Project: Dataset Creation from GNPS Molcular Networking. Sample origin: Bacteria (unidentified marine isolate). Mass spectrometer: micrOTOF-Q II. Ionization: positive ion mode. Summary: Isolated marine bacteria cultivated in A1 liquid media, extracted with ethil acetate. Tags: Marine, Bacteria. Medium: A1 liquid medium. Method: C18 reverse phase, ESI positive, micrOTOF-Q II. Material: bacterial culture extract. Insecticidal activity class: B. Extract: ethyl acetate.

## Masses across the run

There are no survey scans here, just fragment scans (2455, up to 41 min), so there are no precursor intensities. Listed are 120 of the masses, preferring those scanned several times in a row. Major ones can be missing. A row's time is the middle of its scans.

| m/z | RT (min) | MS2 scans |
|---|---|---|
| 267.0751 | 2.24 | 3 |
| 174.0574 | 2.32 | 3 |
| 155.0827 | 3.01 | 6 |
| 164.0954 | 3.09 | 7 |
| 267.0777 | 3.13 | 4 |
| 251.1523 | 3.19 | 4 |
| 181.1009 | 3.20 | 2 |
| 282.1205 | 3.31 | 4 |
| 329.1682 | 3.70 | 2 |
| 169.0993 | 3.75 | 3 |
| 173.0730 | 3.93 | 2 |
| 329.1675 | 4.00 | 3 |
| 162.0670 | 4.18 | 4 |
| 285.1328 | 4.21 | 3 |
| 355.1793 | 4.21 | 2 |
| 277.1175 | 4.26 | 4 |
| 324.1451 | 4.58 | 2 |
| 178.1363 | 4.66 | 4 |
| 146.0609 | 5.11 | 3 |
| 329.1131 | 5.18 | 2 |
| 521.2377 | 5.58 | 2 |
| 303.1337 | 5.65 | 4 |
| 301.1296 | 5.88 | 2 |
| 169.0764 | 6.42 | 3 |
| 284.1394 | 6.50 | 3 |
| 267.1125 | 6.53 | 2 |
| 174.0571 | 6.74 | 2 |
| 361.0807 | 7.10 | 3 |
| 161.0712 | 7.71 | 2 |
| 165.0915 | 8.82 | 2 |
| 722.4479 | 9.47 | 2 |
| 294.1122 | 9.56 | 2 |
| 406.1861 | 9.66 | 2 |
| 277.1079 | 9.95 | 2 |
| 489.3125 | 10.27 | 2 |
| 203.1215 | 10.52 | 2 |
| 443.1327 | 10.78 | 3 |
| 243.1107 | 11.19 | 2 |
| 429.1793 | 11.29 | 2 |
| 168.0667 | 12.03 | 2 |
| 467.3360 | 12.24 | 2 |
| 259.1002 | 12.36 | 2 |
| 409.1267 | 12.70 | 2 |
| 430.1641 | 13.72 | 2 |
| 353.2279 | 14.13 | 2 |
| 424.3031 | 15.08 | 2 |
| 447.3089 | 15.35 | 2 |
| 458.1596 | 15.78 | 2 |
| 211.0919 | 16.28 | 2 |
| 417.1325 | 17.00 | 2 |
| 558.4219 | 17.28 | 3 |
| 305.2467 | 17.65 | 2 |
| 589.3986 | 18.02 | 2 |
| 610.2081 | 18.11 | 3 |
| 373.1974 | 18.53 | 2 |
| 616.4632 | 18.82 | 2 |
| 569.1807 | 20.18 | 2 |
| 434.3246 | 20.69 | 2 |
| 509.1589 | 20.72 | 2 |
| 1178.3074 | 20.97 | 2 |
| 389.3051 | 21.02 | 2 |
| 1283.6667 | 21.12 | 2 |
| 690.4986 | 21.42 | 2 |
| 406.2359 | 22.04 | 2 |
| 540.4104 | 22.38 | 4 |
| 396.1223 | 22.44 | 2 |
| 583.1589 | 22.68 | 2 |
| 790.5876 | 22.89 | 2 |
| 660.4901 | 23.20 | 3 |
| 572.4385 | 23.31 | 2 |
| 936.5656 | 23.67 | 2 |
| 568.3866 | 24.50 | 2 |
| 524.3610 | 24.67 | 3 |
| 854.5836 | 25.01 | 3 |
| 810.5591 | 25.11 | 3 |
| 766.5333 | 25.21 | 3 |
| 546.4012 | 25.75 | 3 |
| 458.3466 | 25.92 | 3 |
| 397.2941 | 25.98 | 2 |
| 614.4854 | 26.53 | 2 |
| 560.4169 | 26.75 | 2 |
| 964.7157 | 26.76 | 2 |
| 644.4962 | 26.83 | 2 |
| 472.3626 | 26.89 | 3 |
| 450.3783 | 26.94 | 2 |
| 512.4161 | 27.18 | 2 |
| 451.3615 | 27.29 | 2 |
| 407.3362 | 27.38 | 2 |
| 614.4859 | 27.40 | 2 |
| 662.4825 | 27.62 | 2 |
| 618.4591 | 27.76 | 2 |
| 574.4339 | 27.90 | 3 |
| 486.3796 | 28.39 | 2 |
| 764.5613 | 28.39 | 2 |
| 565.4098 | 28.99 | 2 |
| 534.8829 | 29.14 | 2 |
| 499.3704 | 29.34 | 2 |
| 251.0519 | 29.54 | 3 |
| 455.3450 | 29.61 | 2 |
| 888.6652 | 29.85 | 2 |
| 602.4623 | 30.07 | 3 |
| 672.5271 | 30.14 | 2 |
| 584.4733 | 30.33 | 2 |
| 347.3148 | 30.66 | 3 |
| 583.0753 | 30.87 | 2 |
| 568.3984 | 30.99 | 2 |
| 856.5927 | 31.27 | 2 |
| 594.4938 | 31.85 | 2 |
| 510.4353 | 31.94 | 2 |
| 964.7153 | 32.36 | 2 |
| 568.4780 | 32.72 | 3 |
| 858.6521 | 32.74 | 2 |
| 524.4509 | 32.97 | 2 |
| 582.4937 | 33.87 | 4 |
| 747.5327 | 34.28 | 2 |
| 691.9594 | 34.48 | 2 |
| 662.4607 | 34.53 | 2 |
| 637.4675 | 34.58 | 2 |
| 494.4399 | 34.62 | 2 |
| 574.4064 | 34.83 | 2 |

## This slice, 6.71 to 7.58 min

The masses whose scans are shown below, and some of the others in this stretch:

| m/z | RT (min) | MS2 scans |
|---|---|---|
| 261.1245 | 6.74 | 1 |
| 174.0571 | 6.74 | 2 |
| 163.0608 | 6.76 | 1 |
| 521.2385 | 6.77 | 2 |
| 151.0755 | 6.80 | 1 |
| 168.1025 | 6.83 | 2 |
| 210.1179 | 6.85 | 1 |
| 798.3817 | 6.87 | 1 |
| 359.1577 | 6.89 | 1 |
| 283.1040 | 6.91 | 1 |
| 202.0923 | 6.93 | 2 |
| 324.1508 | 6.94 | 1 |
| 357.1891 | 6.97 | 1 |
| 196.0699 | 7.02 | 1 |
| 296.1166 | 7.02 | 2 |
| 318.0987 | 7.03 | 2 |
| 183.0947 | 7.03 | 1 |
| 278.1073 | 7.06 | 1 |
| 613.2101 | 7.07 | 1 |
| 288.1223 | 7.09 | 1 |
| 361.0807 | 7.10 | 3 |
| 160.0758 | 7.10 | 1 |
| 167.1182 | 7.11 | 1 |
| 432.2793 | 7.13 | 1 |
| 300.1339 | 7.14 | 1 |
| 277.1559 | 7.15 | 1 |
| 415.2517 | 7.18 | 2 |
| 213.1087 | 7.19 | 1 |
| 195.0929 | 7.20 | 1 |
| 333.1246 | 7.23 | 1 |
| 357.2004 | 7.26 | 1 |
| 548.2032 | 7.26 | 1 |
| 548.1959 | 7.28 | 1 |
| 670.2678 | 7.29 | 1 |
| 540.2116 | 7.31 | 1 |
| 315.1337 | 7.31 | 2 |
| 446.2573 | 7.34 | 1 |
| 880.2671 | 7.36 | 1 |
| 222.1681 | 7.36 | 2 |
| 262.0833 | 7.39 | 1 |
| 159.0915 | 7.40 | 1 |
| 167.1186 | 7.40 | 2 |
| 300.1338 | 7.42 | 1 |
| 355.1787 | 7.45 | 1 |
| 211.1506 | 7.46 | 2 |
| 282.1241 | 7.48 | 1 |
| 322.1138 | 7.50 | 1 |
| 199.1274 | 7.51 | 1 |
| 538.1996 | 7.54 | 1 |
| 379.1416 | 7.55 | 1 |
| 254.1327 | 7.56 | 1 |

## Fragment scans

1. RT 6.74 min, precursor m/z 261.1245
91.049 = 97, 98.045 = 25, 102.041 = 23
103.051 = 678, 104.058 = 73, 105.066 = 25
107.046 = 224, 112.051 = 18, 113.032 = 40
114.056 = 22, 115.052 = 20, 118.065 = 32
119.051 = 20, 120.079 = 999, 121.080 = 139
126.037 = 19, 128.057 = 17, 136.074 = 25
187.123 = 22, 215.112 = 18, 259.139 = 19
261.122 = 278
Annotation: C14H17N2O3+; most likely C14H16N2O3 as [M+H]+. No structure assigned. Confidence 0.78.
Assigned peaks: 91.049 = C2H7N2O2+ (loss of C12H10O); 103.051 = C3H7N2O2+ (loss of C11H10O); 107.046 = C2H7N2O3+ (loss of C12H10); 120.079 = C8H10N+ (loss of C6H7NO3); 261.122 = C14H17N2O3+ precursor

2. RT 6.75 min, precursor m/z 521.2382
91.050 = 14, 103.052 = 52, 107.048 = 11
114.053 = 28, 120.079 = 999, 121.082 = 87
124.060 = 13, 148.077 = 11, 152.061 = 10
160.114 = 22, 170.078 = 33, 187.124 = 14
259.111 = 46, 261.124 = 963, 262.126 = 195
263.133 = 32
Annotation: Elutes with scan 1, and the two masses fit one molecule, C14H16N2O3, as [M+H]+ there and [2M+H]+ here. So this ion is probably C28H33N4O6+.
Assigned peaks: 103.052 = C8H7+; 120.079 = C8H10N+; 259.111 = C19H15O+

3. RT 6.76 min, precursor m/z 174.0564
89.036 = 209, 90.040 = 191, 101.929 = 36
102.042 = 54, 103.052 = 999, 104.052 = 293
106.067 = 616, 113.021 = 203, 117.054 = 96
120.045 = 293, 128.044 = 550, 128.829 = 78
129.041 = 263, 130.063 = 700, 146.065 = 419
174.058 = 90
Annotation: C10H8NO2+; most likely C10H7NO2 as [M+H]+. No structure assigned.

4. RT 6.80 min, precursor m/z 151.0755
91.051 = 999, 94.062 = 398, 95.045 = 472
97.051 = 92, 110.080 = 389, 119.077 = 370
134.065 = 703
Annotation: C9H11O2+; most likely C9H10O2 as [M+H]+. No structure assigned. Some main peaks are unassigned, so the spectrum may be mixed.

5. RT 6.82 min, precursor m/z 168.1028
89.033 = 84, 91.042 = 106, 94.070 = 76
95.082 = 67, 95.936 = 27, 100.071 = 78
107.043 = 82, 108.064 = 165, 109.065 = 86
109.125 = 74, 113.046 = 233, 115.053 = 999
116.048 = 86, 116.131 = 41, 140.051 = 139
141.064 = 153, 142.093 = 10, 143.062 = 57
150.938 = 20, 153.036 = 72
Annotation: The ion is C9H14NO2+. A better scan would help confirm this. Confidence 0.92.
Assigned peaks: 109.065 = C7H9O+ (loss of C2H5NO); 115.053 = C9H7+ (loss of 2 H2O + NH3); 116.048 = C8H6N+

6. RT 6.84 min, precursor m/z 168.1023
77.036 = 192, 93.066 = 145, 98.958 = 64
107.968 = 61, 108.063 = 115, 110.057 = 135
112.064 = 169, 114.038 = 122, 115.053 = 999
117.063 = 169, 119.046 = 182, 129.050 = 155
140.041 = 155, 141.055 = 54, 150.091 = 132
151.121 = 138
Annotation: The ion is C9H14NO2+. Some main peaks are unassigned, so the spectrum may be mixed.

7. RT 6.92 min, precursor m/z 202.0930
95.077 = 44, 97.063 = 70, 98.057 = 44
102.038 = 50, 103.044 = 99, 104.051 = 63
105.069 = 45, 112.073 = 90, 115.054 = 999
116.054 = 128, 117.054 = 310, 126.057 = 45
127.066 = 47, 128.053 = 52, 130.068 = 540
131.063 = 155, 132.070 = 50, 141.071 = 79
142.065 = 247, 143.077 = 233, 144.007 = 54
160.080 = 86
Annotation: Unassigned.

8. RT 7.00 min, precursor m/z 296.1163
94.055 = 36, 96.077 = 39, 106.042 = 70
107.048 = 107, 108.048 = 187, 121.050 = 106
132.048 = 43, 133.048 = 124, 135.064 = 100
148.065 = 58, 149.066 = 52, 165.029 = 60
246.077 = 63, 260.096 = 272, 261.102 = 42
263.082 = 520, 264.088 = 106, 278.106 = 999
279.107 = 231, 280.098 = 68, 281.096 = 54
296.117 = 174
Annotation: Ranked ion formulas (unconfirmed): C11H22NO6S+ 0.26. Losses from the precursor: H2O to 278.106, 2 H2O to 260.096.

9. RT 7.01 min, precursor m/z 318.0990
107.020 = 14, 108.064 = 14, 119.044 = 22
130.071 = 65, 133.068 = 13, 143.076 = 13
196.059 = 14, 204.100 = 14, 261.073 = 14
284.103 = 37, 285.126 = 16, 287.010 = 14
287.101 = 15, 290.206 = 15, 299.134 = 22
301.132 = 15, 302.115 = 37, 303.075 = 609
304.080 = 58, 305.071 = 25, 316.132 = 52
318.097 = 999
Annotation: Ranked ion formulas (unconfirmed): C16H16NO6+ 0.34.

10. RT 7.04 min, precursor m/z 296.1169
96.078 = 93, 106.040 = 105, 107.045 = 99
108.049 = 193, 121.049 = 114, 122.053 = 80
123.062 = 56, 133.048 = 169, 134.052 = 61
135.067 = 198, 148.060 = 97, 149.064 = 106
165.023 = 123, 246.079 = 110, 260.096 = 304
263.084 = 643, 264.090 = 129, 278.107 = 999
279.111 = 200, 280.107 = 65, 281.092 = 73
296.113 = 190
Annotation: Losses from the precursor: H2O to 278.107, 2 H2O to 260.096.

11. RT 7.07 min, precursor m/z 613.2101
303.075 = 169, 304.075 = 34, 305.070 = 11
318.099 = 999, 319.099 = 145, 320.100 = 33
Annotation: Ranked ion formulas (unconfirmed): C23H37N2O17+ 0.10.

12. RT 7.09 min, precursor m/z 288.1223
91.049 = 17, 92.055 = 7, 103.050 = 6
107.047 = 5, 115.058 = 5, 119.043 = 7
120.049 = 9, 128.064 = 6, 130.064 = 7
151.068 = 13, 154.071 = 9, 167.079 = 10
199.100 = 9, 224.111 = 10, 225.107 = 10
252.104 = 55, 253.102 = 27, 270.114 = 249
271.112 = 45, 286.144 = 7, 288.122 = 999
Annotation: Tentative composition C16H18NO4+. Confidence 0.80.
Assigned peaks: 270.114 = C16H16NO3+ (loss of H2O); 288.122 = C16H18NO4+ precursor
Candidates for C16H17NO4 [M+H]+, with the chance of each: Hamayne, OC1C=CC23c4cc5c(cc4CN(CC2O)C3C1)OCO5, p=8%; Noroxymorphone, O=C1CCC2(O)C3Cc4ccc(O)c5c4C2(CCN3)C1O5, p=4%; Lycorine, OC1C=C2CCN3Cc4cc5c(cc4C(C1O)C23)OCO5, p=4%; none of these, p=84%

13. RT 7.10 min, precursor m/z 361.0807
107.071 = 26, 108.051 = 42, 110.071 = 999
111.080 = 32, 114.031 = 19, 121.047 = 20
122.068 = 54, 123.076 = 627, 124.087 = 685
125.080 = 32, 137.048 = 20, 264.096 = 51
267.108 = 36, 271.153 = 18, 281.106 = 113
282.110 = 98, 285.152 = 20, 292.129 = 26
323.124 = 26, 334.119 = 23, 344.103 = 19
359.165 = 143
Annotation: Ranked ion formulas (unconfirmed): C12H17N4O7S+ 0.25.

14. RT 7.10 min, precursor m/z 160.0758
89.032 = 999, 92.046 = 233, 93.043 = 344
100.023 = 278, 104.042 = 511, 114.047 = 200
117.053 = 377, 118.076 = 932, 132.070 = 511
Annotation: Tentative composition C10H10NO+. Some main peaks are unassigned, so the spectrum may be mixed.

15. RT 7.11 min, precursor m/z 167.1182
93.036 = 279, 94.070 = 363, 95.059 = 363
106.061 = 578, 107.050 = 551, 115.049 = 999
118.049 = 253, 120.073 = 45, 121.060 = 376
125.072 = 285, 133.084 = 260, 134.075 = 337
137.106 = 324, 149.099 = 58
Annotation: Losses from the precursor: CH2O to 137.106. Small ions: 125.072 C6H9N2O+.

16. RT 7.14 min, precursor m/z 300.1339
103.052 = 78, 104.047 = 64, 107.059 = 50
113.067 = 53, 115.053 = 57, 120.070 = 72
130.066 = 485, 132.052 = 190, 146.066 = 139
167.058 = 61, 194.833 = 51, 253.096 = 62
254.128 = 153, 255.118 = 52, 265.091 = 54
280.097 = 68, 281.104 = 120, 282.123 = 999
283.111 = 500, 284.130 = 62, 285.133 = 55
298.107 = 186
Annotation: Losses from the precursor: H2O to 282.123, CH2O2 to 254.128.

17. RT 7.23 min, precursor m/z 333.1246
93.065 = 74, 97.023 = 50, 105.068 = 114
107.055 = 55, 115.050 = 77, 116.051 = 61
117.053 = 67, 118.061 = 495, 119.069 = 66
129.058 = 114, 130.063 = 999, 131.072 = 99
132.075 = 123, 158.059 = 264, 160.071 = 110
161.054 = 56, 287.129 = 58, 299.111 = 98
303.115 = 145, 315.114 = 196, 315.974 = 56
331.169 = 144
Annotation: Ranked ion formulas (unconfirmed): C17H18FN2O4+ 0.71. Top candidate: [M+H]+ of C17H17FN2O4. Assuming C17H18FN2O4+: fragment formulas: 315.114 C17H16FN2O3+, 303.115 C16H16FN2O3+, 161.054 C5H9N2O4+, 130.063 C9H8N+, 119.069 C5H11O3+, 117.053 C5H9O3+, 116.051 C5H7FNO+, 115.050 C4H7N2O2+, 105.068 C8H9+, 93.065 C2H9N2O2+. Losses from the precursor: H2O to 315.114, CH2O to 303.115.

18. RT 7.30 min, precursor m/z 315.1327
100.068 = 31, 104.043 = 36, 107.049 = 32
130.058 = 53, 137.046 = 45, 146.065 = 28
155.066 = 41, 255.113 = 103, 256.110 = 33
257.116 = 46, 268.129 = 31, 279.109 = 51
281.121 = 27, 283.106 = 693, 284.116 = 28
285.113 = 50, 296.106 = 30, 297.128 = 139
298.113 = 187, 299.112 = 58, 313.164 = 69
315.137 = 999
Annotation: Ranked ion formulas (unconfirmed): C17H19N2O4+ 0.20. Losses from the precursor: CH4O to 283.106.

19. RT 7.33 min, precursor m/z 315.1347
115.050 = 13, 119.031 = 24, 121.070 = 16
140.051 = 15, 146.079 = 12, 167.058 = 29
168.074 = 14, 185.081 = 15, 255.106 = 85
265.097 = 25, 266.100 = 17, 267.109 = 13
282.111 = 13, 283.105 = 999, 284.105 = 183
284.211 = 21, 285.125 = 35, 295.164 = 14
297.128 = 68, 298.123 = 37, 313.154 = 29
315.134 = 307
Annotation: C17H19N2O4+; most likely C17H18N2O4 as [M+H]+. No structure assigned. Confidence 0.94.
Assigned peaks: 283.105 = C16H15N2O3+ (loss of CH4O); 315.134 = C17H19N2O4+ precursor

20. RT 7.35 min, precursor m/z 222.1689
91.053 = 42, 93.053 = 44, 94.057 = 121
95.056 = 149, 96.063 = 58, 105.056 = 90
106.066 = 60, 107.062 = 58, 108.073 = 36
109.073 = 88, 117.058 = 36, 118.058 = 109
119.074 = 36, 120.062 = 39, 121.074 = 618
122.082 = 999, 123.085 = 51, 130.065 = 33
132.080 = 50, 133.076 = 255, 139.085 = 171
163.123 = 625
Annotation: Tentative composition C11H20N5+. The call may need more than this one scan. Confidence 0.71.
Assigned peaks: 91.053 = C7H7+ (loss of C4H13N5); 121.074 = C7H9N2+ (loss of C4H11N3); 132.080 = C9H10N+ (loss of C2H10N4); 133.076 = C8H9N2+ (loss of C3H11N3); 163.123 = C10H15N2+ (loss of CH5N3)

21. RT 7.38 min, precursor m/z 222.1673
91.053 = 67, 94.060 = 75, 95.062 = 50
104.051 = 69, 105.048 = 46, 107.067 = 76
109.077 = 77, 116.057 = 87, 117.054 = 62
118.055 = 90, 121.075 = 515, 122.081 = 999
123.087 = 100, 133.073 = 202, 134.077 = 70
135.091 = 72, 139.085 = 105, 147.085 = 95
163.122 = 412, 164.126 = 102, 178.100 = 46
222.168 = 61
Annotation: Not annotated.

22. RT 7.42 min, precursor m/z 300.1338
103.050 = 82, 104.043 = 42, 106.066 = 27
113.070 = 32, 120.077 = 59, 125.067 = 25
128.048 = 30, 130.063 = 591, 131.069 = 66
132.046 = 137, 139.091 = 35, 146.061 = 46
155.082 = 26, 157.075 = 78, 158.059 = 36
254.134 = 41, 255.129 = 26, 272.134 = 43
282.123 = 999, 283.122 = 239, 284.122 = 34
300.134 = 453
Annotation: C16H18N3O3+; most likely C16H17N3O3 as [M+H]+. No structure assigned. Confidence 0.86.
Assigned peaks: 103.050 = C3H7N2O2+ (loss of C13H11NO); 120.077 = C3H10N3O2+ (loss of C13H8O); 130.063 = C9H8N+ (loss of C7H10N2O3); 157.075 = C10H9N2+ (loss of C6H9NO3); 282.123 = C16H16N3O2+ (loss of H2O); 300.134 = C16H18N3O3+ precursor
Candidates for C16H17N3O3 [M+H]+, with the chance of each: O=C1C2CC3(O)c4ccccc4NC3N2C(=O)C2CCCN12, p=22%; O=C1NC(CC23OC2Nc2ccccc23)C(=O)N2CCCC12 (in silico), p=6%; CC12CCC(=O)N1C(Cc1c[nH]c3ccccc13)C(=O)N2O, p=4%; none of these, p=68%

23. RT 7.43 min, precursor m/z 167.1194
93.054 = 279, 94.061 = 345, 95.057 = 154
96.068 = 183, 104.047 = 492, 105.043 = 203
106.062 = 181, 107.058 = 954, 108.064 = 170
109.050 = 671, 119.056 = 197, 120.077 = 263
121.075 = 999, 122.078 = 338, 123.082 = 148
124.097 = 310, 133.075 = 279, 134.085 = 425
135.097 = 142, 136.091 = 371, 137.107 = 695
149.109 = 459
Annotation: Tentative composition C9H15N2O+. A better scan would help confirm this. Some main peaks are unassigned, so the spectrum may be mixed.

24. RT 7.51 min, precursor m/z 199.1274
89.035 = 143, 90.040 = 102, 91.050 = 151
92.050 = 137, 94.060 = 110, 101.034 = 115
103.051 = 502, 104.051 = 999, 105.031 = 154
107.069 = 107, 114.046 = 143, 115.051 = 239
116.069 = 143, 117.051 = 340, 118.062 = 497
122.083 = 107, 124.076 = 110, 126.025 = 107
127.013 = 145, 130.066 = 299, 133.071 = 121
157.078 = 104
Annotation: Losses from the precursor: C3H6 to 157.078. Small ions: 107.069 C4H11O3+.

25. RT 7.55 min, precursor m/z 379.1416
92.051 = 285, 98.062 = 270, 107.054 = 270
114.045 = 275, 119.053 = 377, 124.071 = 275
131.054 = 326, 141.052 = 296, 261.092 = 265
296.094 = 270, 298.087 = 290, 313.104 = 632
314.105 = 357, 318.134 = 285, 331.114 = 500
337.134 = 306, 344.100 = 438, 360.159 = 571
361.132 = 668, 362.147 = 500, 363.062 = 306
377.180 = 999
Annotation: Losses from the precursor: H2O to 361.132, H2O + NH3 to 344.100.

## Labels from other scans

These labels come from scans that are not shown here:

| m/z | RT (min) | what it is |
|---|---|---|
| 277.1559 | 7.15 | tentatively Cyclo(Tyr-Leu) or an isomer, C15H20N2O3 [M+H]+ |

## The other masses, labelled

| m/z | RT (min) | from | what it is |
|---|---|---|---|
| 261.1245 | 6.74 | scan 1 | probably C14H16N2O3 [M+H]+ |
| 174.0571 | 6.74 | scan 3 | probably C10H7NO2 [M+H]+ |
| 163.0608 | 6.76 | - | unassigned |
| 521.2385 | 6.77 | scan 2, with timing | probably [2M+H]+ of the molecule that gives 261.1245 (C14H16N2O3) |
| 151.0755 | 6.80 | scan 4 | probably C9H10O2 [M+H]+ (the spectrum may be mixed) |
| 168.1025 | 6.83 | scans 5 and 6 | probably C9H14NO2+ |
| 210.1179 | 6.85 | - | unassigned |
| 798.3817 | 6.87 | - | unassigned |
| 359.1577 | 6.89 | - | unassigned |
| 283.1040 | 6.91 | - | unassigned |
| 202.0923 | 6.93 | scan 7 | unassigned |
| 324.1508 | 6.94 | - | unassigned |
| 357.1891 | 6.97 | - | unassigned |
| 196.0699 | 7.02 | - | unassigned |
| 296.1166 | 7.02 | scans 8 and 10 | unassigned |
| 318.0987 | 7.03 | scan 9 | unassigned |
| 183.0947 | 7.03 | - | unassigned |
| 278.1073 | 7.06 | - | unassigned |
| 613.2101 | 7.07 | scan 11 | unassigned |
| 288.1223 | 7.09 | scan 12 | tentatively C16H18NO4+ |
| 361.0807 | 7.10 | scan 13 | unassigned |
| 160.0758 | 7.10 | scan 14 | tentatively C10H10NO+ (the spectrum may be mixed) |
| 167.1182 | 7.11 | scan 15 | unassigned |
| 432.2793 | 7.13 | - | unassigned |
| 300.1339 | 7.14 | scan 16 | unassigned |
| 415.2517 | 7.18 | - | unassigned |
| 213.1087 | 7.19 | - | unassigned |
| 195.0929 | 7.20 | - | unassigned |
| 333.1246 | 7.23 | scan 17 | unassigned |
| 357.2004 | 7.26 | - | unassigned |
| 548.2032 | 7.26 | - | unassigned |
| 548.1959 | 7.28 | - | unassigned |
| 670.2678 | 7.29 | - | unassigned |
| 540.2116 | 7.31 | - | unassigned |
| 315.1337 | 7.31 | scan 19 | probably C17H18N2O4 [M+H]+ |
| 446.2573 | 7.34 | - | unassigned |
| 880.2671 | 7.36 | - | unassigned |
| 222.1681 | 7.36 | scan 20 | tentatively C11H20N5+ |
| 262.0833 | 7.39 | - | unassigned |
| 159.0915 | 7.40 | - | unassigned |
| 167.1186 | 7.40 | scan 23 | tentatively C9H15N2O+ (the spectrum may be mixed) |
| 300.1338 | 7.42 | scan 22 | probably C16H17N3O3 [M+H]+ |
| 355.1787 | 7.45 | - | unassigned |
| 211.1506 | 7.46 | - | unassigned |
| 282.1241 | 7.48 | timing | probably [M+H-H2O]+ of the molecule that gives 300.1338 (C16H17N3O3) |
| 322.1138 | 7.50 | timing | probably [M+Na]+ of the molecule that gives 300.1338 (C16H17N3O3) |
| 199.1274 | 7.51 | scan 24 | unassigned |
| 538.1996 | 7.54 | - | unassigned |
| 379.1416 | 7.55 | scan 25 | unassigned |
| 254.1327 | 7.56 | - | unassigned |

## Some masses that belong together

- At 6.74 min, 2 masses probably come from one molecule, C14H16N2O3: 261.1245 [M+H]+ and 521.2385 [2M+H]+.
- At 7.42 min, 3 masses probably come from one molecule, C16H17N3O3: 300.1338 [M+H]+, 322.1138 [M+Na]+ and 282.1241 [M+H-H2O]+.